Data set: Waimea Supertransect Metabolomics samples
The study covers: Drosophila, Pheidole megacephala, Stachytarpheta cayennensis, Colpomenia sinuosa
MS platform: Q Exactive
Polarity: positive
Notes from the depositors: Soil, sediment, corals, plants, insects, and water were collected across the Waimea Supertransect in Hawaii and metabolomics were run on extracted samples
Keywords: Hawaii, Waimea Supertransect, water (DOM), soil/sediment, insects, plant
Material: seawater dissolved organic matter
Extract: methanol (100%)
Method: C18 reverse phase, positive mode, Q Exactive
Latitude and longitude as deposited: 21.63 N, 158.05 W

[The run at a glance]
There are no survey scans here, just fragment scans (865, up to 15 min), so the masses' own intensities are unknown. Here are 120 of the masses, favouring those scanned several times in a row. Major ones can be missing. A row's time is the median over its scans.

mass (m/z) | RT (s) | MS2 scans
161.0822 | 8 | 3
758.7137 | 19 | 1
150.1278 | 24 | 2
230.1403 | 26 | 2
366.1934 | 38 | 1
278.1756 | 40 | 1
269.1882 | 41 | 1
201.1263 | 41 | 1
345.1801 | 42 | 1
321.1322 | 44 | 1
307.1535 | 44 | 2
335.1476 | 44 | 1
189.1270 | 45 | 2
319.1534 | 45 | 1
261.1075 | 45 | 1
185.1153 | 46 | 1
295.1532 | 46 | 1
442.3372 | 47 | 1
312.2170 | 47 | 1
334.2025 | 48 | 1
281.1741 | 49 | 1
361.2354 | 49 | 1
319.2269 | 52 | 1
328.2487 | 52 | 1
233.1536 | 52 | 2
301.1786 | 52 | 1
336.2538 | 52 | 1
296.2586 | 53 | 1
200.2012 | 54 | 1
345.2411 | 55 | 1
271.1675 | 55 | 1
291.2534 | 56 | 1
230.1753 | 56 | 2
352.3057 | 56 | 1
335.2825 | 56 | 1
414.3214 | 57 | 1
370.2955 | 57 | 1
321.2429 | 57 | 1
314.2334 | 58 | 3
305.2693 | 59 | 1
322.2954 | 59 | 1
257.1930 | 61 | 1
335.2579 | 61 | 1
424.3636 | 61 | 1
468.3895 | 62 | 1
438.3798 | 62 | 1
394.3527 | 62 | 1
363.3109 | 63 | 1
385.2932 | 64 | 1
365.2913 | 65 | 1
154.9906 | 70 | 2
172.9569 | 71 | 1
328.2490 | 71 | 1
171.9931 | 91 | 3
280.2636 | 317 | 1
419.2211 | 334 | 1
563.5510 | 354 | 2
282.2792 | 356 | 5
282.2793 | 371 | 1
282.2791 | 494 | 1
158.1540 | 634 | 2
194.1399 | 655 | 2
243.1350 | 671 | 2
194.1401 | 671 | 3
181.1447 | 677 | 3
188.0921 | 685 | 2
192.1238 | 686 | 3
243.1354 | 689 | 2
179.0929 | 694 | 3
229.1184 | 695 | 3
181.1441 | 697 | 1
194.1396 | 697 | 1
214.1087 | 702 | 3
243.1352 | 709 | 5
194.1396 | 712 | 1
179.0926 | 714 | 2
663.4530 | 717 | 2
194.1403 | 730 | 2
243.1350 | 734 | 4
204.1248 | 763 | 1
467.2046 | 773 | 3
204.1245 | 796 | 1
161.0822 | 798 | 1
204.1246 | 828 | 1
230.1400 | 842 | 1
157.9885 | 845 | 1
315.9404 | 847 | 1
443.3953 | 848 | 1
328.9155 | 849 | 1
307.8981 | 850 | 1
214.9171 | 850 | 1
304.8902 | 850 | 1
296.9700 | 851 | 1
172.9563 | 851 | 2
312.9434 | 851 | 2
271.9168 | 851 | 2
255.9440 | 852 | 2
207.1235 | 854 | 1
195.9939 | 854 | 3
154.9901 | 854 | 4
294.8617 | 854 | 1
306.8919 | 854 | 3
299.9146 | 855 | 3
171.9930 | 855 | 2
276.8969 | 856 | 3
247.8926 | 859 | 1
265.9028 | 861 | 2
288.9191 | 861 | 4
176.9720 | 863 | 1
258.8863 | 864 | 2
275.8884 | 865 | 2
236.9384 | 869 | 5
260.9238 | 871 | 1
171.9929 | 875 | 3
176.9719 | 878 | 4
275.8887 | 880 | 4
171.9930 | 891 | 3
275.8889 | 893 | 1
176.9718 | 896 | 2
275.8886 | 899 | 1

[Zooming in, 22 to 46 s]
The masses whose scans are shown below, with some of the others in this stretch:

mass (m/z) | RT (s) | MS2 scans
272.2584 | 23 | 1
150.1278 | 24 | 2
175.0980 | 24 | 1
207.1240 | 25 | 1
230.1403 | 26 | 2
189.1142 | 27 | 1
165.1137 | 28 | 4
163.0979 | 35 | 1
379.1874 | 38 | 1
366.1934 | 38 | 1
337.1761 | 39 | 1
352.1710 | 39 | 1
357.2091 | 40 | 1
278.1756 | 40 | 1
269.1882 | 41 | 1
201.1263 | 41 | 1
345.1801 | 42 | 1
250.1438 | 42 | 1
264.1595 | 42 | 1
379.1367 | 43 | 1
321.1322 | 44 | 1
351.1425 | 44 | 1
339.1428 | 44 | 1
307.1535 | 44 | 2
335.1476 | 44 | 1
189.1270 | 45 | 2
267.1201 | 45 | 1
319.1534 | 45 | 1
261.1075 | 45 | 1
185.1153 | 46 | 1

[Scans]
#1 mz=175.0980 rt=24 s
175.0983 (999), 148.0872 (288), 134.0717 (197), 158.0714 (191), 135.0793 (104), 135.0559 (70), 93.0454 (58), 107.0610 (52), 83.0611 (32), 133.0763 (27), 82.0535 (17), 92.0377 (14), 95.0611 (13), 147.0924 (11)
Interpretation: Ion formula C9H11N4+; adduct and structure open.
Peak assignments: 83.0611 = C4H7N2+ (C5H4N2 lost); 93.0454 = C5H5N2+ (C4H6N2 lost); 95.0611 = C5H7N2+ (C4H4N2 lost); 107.0610 = C6H7N2+ (C3H4N2 lost); 133.0763 = C8H9N2+ (CH2N2 lost); 134.0717 = C7H8N3+ (C2H3N lost); 135.0793 = C7H9N3+•; 148.0872 = C8H10N3+ (HCN lost); 158.0714 = C9H8N3+ (NH3 lost); 175.0983 = C9H11N4+ (precursor)

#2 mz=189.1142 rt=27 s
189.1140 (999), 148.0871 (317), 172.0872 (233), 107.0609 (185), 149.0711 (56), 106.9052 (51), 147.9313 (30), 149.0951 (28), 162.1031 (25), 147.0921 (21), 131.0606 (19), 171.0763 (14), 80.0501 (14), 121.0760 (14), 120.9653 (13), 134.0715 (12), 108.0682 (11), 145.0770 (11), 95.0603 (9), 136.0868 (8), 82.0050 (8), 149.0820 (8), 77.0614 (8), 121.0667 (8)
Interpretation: Ion formula C10H13N4+; adduct and structure open. May be an in-source fragment.
Peak assignments: 80.0501 = C5H6N+ (C5H7N3 lost); 107.0609 = C6H7N2+ (C4H6N2 lost); 121.0760 = C7H9N2+ (C3H4N2 lost); 131.0606 = C8H7N2+ (C2H6N2 lost); 147.0921 = C9H11N2+ (CH2N2 lost); 148.0871 = C8H10N3+ (C2H3N lost); 162.1031 = C9H12N3+ (HCN lost); 172.0872 = C10H10N3+ (NH3 lost); 189.1140 = C10H13N4+ (precursor)

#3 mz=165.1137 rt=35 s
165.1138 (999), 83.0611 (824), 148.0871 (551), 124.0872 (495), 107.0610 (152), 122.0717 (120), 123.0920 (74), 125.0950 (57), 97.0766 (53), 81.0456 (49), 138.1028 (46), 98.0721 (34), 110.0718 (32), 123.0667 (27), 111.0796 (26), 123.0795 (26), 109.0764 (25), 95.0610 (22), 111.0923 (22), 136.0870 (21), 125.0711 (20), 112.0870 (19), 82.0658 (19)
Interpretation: Ion formula C8H13N4+; adduct and structure open.
Peak assignments: 81.0456 = C4H5N2+ (C4H8N2 lost); 83.0611 = C4H7N2+ (C4H6N2 lost); 97.0766 = C5H9N2+ (C3H4N2 lost); 98.0721 = C4H8N3+ (C4H5N lost); 107.0610 = C6H7N2+ (C2H6N2 lost); 122.0717 = C6H8N3+ (C2H5N lost); 123.0920 = C7H11N2+ (CH2N2 lost); 124.0872 = C6H10N3+ (C2H3N lost); 138.1028 = C7H12N3+ (HCN lost); 148.0871 = C8H10N3+ (NH3 lost); 165.1138 = C8H13N4+ (precursor)

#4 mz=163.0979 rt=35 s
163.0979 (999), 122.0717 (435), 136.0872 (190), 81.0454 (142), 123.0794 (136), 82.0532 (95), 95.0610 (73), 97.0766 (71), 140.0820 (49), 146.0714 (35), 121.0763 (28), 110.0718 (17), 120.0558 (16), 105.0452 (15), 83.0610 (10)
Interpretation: Ion formula C8H11N4+; adduct and structure open.
Peak assignments: 81.0454 = C4H5N2+ (C4H6N2 lost); 95.0610 = C5H7N2+ (C3H4N2 lost); 97.0766 = C5H9N2+ (C3H2N2 lost); 121.0763 = C7H9N2+ (CH2N2 lost); 122.0717 = C6H8N3+ (C2H3N lost); 123.0794 = C6H9N3+•; 136.0872 = C7H10N3+ (HCN lost); 146.0714 = C8H8N3+ (NH3 lost); 163.0979 = C8H11N4+ (precursor)

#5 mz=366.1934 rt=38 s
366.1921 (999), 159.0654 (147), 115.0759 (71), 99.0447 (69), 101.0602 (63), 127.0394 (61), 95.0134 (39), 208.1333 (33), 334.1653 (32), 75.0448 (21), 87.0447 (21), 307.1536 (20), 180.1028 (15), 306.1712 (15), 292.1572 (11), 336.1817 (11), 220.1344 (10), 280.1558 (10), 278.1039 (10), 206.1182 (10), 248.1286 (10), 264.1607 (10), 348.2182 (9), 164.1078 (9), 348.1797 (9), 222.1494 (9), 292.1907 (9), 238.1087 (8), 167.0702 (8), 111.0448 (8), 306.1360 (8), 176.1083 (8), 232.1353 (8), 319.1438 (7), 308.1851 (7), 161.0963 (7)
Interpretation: Formula candidates: C19H28NO6+ 0.55. The first would be C19H27NO6 as [M+H]+. If C19H28NO6+: fragments: 348.1797 C19H26NO5+, 336.1817 C18H26NO5+, 334.1653 C18H24NO5+, 308.1851 C17H26NO4+, 307.1536 C17H23O5+, 306.1712 C17H24NO4+, 306.1360 C16H20NO5+, 292.1907 C17H26NO3+, 292.1572 C16H22NO4+, 280.1558 C15H22NO4+, 278.1039 C14H16NO5+, 264.1607 C15H22NO3+, 248.1286 C14H18NO3+, 238.1087 C12H16NO4+, 232.1353 C14H18NO2+, 222.1494 C13H20NO2+, 220.1344 C13H18NO2+, 208.1333 C12H18NO2+, 206.1182 C12H16NO2+, 180.1028 C10H14NO2+, 176.1083 C11H14NO+, 167.0702 C9H11O3+, 164.1078 C10H14NO+, 161.0963 C11H13O+, 159.0654 C7H11O4+, 127.0394 C6H7O3+, 115.0759 C6H11O2+, 111.0448 C6H7O2+, 101.0602 C5H9O2+, 99.0447 C5H7O2+, 95.0134 C5H3O2+, 87.0447 C4H7O2+, 75.0448 C3H7O2+. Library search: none.

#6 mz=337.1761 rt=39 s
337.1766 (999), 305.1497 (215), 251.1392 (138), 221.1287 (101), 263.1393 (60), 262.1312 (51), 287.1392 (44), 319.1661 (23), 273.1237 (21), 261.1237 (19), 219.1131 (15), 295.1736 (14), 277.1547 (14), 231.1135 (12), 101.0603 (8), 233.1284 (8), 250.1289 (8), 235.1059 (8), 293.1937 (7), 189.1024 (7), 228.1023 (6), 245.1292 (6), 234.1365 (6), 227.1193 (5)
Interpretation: Ion formula C17H25N2O5+; adduct and structure open.
Peak assignments: 219.1131 = C12H15N2O2+ (C5H10O3 lost); 221.1287 = C12H17N2O2+ (C5H8O3 lost); 231.1135 = C13H15N2O2+ (C4H10O3 lost); 251.1392 = C13H19N2O3+ (C4H6O2 lost); 261.1237 = C14H17N2O3+ (C3H8O2 lost); 262.1312 = C14H18N2O3+•; 263.1393 = C14H19N2O3+ (C3H6O2 lost); 273.1237 = C15H17N2O3+; 277.1547 = C15H21N2O3+ (C2H4O2 lost); 287.1392 = C16H19N2O3+; 305.1497 = C16H21N2O4+ (CH4O lost); 319.1661 = C17H23N2O4+ (H2O lost); 337.1766 = C17H25N2O5+ (precursor)

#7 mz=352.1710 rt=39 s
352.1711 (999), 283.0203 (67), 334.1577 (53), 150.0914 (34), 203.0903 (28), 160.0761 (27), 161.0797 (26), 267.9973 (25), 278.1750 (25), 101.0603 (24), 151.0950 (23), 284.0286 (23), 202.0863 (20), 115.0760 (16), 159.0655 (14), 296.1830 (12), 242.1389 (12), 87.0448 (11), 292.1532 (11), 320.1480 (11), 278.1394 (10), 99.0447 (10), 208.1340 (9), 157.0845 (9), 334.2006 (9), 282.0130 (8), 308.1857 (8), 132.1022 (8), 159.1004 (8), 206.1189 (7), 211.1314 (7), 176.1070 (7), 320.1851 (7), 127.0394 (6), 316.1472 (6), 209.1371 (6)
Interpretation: Losses from the precursor: CH4O to 320.1480. By mass alone: 87.0448 C4H7O2+. No confident formula. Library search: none.

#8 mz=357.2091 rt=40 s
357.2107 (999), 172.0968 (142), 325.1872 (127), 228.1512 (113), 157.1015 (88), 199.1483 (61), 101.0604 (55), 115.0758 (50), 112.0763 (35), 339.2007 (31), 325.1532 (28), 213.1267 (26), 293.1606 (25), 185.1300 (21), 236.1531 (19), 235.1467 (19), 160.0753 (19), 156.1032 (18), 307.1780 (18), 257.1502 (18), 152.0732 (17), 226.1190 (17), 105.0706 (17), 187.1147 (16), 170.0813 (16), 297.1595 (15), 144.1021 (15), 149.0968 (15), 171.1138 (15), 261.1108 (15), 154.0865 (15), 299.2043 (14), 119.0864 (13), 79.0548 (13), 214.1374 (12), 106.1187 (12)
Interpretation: Losses from the precursor: H2O to 339.2007. By mass alone: 157.1015 C12H13+, 156.1032 C8H14NO2+, 119.0864 C9H11+, 105.0706 C8H9+, 79.0548 C6H7+. No confident formula. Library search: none.

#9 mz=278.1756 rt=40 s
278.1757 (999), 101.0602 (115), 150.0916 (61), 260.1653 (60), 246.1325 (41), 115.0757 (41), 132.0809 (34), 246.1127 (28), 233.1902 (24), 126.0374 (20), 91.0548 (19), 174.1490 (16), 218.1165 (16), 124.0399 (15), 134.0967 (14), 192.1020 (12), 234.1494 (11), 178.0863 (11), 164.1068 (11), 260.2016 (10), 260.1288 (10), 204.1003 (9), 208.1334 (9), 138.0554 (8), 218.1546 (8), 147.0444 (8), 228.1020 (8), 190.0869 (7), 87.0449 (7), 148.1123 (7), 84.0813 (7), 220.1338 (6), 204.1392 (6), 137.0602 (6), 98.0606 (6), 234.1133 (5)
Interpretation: Ion formula C16H24NO3+; adduct and structure open.
Peak assignments: 84.0813 = C5H10N+ (C11H14O3 lost); 87.0449 = C4H7O2+ (C12H17NO lost); 91.0548 = C7H7+ (C9H17NO3 lost); 98.0606 = C5H8NO+ (C11H16O2 lost); 101.0602 = C5H9O2+ (C11H15NO lost); 115.0757 = C6H11O2+ (C10H13NO lost); 124.0399 = C6H6NO2+ (C10H18O lost); 132.0809 = C9H10N+ (C7H14O3 lost); 134.0967 = C9H12N+ (C7H12O3 lost); 137.0602 = C8H9O2+ (C8H15NO lost); 138.0554 = C7H8NO2+ (C9H16O lost); 147.0444 = C9H7O2+ (C7H17NO lost); 148.1123 = C10H14N+ (C6H10O3 lost); 150.0916 = C9H12NO+ (C7H12O2 lost); 164.1068 = C10H14NO+ (C6H10O2 lost); 174.1490 = C9H20NO2+ (C7H4O lost); 178.0863 = C10H12NO2+ (C6H12O lost); 190.0869 = C11H12NO2+ (C5H12O lost); 192.1020 = C11H14NO2+ (C5H10O lost); 204.1392 = C13H18NO+ (C3H6O2 lost); 208.1334 = C12H18NO2+ (C4H6O lost); 218.1546 = C14H20NO+ (C2H4O2 lost); 220.1338 = C13H18NO2+ (C3H6O lost); 234.1133 = C13H16NO3+ (C3H8 lost); 234.1494 = C14H20NO2+ (C2H4O lost); 260.1653 = C16H22NO2+ (H2O lost); 278.1757 = C16H24NO3+ (precursor)

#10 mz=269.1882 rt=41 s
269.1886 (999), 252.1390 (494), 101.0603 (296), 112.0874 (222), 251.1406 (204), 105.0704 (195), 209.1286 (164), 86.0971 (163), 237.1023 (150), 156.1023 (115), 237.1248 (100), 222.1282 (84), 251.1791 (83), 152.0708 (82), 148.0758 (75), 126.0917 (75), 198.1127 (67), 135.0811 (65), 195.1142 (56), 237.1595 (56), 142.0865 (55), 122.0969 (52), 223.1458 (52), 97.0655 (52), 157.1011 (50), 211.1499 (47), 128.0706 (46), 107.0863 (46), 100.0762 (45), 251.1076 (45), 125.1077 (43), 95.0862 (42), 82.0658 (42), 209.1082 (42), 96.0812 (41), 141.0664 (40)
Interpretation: Losses from the precursor: H2O to 251.1791. By mass alone: 125.1077 C7H13N2+, 122.0969 C8H12N+, 107.0863 C8H11+, 105.0704 C8H9+, 96.0812 C6H10N+, 95.0862 C7H11+, 86.0971 C5H12N+, 82.0658 C5H8N+. Possible markers: 86.0971 (leucine or isoleucine immonium). No confident formula. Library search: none.

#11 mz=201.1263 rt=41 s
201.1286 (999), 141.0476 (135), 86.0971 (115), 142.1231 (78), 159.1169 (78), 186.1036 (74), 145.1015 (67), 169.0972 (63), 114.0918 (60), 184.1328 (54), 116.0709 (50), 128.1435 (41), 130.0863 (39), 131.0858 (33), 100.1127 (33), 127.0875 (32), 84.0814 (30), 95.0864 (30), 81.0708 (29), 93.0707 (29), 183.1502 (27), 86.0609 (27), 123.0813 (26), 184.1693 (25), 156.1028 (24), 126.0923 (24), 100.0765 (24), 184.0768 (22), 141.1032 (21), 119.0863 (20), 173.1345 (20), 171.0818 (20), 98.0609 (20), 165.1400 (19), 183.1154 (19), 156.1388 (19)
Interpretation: Losses from the precursor: C2H2O to 159.1169. By mass alone: 145.1015 C11H13+, 131.0858 C10H11+, 128.1435 C8H18N+, 119.0863 C9H11+, 95.0864 C7H11+, 93.0707 C7H9+, 81.0708 C6H9+. No confident formula. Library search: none.

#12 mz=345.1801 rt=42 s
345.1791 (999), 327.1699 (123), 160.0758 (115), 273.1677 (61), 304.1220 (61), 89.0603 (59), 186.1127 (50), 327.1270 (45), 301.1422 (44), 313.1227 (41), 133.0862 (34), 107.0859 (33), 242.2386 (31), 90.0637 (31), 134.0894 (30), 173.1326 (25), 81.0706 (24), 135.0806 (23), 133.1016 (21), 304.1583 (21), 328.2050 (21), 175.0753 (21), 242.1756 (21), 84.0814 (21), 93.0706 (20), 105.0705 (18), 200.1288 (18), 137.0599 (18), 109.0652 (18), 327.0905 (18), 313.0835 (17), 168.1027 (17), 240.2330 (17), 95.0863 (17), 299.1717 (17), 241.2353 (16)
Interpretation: Losses from the precursor: H2O to 327.1699. By mass alone: 133.1016 C10H13+, 107.0859 C8H11+, 105.0705 C8H9+, 95.0863 C7H11+, 93.0706 C7H9+, 89.0603 C4H9O2+, 84.0814 C5H10N+, 81.0706 C6H9+. Possible markers: 89.0603 (polyethylene glycol unit), 84.0814 (lysine or pipecolate immonium). No confident formula. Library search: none.

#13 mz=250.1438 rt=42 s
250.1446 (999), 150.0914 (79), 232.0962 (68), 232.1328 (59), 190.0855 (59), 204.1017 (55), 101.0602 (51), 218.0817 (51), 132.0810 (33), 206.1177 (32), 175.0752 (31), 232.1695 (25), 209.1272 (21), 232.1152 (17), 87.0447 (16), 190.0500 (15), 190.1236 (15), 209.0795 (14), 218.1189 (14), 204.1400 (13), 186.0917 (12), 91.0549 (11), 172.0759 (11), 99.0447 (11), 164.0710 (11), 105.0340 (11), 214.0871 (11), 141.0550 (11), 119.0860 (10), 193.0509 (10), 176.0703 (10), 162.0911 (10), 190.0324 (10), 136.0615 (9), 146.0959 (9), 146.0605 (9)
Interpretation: Ion formula C14H20NO3+; adduct and structure open.
Peak assignments: 87.0447 = C4H7O2+ (C10H13NO lost); 91.0549 = C7H7+ (C7H13NO3 lost); 99.0447 = C5H7O2+ (C9H13NO lost); 101.0602 = C5H9O2+ (C9H11NO lost); 105.0340 = C7H5O+ (C7H15NO2 lost); 119.0860 = C9H11+ (C5H9NO3 lost); 132.0810 = C9H10N+ (C5H10O3 lost); 141.0550 = C7H9O3+ (C7H11N lost); 146.0605 = C9H8NO+ (C5H12O2 lost); 146.0959 = C10H12N+ (C4H8O3 lost); 150.0914 = C9H12NO+ (C5H8O2 lost); 162.0911 = C10H12NO+ (C4H8O2 lost); 164.0710 = C9H10NO2+ (C5H10O lost); 172.0759 = C11H10NO+; 175.0752 = C11H11O2+ (C3H9NO lost); 176.0703 = C10H10NO2+ (C4H10O lost); 186.0917 = C12H12NO+; 190.1236 = C12H16NO+ (C2H4O2 lost); 204.1017 = C12H14NO2+ (C2H6O lost); 204.1400 = C13H18NO+ (CH2O2 lost); 206.1177 = C12H16NO2+ (C2H4O lost); 218.1189 = C13H16NO2+ (CH4O lost); 232.1328 = C14H18NO2+ (H2O lost); 250.1446 = C14H20NO3+ (precursor)

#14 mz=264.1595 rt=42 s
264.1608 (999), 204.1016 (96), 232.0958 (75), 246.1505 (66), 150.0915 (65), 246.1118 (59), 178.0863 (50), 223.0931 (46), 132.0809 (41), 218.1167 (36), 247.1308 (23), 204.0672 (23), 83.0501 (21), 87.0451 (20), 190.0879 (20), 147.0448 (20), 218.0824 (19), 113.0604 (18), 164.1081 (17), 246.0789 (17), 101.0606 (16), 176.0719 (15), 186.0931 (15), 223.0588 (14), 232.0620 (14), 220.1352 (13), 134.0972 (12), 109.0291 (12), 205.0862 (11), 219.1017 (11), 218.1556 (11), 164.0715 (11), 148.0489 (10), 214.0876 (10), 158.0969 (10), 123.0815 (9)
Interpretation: Likely formula C15H21NO3 ([M+H]+, ion C15H22NO3+).
Peak assignments: 83.0501 = C5H7O+ (C10H15NO2 lost); 87.0451 = C4H7O2+ (C11H15NO lost); 101.0606 = C5H9O2+ (C10H13NO lost); 109.0291 = C6H5O2+ (C9H17NO lost); 113.0604 = C6H9O2+ (C9H13NO lost); 123.0815 = C8H11O+ (C7H11NO2 lost); 132.0809 = C9H10N+ (C6H12O3 lost); 134.0972 = C9H12N+ (C6H10O3 lost); 147.0448 = C9H7O2+ (C6H15NO lost); 150.0915 = C9H12NO+ (C6H10O2 lost); 158.0969 = C11H12N+ (C4H10O3 lost); 164.0715 = C9H10NO2+ (C6H12O lost); 164.1081 = C10H14NO+ (C5H8O2 lost); 176.0719 = C10H10NO2+ (C5H12O lost); 178.0863 = C10H12NO2+ (C5H10O lost); 186.0931 = C12H12NO+; 190.0879 = C11H12NO2+ (C4H10O lost); 204.1016 = C12H14NO2+ (C3H8O lost); 205.0862 = C12H13O3+ (C3H9N lost); 218.1556 = C14H20NO+ (CH2O2 lost); 219.1017 = C13H15O3+ (C2H7N lost); 220.1352 = C13H18NO2+ (C2H4O lost); 246.1505 = C15H20NO2+ (H2O lost); 264.1608 = C15H22NO3+ (precursor)

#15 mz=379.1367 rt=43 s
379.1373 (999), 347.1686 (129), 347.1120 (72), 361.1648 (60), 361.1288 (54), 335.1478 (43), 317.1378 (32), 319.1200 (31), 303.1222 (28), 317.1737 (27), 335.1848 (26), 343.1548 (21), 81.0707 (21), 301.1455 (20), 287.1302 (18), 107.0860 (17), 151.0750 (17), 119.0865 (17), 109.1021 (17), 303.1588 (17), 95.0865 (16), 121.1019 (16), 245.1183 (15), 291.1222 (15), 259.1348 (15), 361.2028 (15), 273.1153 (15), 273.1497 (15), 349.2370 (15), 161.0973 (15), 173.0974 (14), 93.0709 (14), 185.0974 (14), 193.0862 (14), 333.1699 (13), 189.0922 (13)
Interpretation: Tentative composition C17H24NaO8+.
Peak assignments: 81.0707 = C6H9+; 93.0709 = C7H9+; 95.0865 = C7H11+; 107.0860 = C8H11+; 109.1021 = C8H13+; 119.0865 = C9H11+; 121.1019 = C9H13+; 151.0750 = C9H11O2+; 161.0973 = C11H13O+; 173.0974 = C12H13O+; 185.0974 = C13H13O+; 189.0922 = C12H13O2+ (C5H11NaO6 lost); 193.0862 = C11H13O3+ (C6H11NaO5 lost); 245.1183 = C15H17O3+; 259.1348 = C16H19O3+; 273.1153 = C16H17O4+; 287.1302 = C17H19O4+; 317.1378 = C16H22NaO5+ (CH2O3 lost); 319.1200 = C17H19O6+; 335.1478 = C16H24NaO6+ (CO2 lost); 347.1120 = C16H20NaO7+ (CH4O lost); 361.1288 = C17H22NaO7+ (H2O lost); 379.1373 = C17H24NaO8+ (precursor)

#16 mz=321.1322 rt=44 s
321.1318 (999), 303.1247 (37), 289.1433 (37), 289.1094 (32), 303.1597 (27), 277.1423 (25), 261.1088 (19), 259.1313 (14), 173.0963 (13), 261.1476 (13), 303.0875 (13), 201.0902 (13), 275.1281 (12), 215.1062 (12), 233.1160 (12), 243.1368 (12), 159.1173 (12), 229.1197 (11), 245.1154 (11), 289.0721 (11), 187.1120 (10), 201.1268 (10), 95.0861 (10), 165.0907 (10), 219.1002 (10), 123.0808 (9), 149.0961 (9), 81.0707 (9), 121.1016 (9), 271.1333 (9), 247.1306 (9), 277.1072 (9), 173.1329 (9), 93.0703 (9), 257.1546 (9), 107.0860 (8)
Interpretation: Losses from the precursor: H2O to 303.1247, CO2 to 277.1423, CH2O2 to 275.1281. By mass alone: 173.1329 C13H17+, 159.1173 C12H15+, 121.1016 C9H13+, 107.0860 C8H11+, 95.0861 C7H11+, 93.0703 C7H9+, 81.0707 C6H9+. No confident formula. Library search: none.

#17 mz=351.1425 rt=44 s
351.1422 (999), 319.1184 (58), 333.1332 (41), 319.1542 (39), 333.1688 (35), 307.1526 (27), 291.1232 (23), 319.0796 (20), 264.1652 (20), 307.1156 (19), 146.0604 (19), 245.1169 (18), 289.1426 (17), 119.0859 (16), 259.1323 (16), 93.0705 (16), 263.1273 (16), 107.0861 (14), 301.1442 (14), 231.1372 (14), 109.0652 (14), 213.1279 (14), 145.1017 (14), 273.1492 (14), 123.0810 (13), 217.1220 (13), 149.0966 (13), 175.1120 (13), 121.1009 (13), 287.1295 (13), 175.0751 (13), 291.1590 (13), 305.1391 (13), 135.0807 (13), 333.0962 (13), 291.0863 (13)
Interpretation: Losses from the precursor: H2O to 333.1332, CH4O to 319.1184, CO2 to 307.1526, C2H4O2 to 291.1232. By mass alone: 145.1017 C11H13+, 119.0859 C9H11+, 107.0861 C8H11+, 93.0705 C7H9+. Formula candidates: C16H24NaO7+ 0.34. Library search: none.

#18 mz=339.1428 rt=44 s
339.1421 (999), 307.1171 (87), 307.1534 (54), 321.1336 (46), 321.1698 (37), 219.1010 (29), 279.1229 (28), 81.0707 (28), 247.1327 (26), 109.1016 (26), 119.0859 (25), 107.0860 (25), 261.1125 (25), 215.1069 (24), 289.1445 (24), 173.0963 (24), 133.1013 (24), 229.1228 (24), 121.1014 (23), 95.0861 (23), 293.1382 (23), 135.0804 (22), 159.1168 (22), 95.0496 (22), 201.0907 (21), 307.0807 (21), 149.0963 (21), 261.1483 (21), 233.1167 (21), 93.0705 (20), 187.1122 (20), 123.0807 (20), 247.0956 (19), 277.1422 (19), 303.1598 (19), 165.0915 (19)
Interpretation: Losses from the precursor: H2O to 321.1336, CH4O to 307.1171, CH2O2 to 293.1382, C2H4O2 to 279.1229. Formula candidates: C17H23O7+ 0.89. The first would be C17H22O7 as [M+H]+. If C17H23O7+: peaks explained: 321.1336 C17H21O6+, 307.1171 C16H19O6+, 293.1382 C16H21O5+, 279.1229 C15H19O5+, 261.1483 C16H21O3+, 261.1125 C15H17O4+, 247.1327 C15H19O3+, 233.1167 C14H17O3+, 229.1228 C15H17O2+, 219.1010 C13H15O3+, 215.1069 C14H15O2+, 201.0907 C13H13O2+, 187.1122 C13H15O+, 173.0963 C12H13O+, 165.0915 C10H13O2+, 159.1168 C12H15+, 149.0963 C10H13O+, 135.0804 C9H11O+, 133.1013 C10H13+, 123.0807 C8H11O+, 121.1014 C9H13+, 119.0859 C9H11+, 109.1016 C8H13+, 107.0860 C8H11+, 95.0861 C7H11+, 95.0496 C6H7O+, 93.0705 C7H9+, 81.0707 C6H9+. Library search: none.

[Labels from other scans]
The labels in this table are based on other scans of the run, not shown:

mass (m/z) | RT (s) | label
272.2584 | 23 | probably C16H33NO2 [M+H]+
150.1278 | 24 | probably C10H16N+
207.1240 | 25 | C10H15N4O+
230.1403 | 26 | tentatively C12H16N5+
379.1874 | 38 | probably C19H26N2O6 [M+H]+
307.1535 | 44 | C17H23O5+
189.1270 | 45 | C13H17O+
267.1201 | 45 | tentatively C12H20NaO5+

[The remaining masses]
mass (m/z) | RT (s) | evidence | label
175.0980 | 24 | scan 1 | C9H11N4+
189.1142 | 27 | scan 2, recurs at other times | C10H13N4+ (perhaps background, or a peak's tail)
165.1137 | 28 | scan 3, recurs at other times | C8H13N4+ (perhaps background, or a peak's tail)
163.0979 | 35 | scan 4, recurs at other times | C8H11N4+ (perhaps background, or a peak's tail)
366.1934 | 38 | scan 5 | not assigned
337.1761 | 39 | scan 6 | C17H25N2O5+
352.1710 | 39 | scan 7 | not assigned
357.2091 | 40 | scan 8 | not assigned
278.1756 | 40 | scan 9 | C16H24NO3+
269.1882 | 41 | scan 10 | not assigned
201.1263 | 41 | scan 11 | not assigned
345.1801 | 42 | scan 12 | not assigned
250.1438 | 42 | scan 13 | C14H20NO3+
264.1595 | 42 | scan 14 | probably C15H21NO3 [M+H]+
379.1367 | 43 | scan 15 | tentatively C17H24NaO8+
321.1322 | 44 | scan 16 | not assigned
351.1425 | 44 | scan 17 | not assigned
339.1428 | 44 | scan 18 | not assigned
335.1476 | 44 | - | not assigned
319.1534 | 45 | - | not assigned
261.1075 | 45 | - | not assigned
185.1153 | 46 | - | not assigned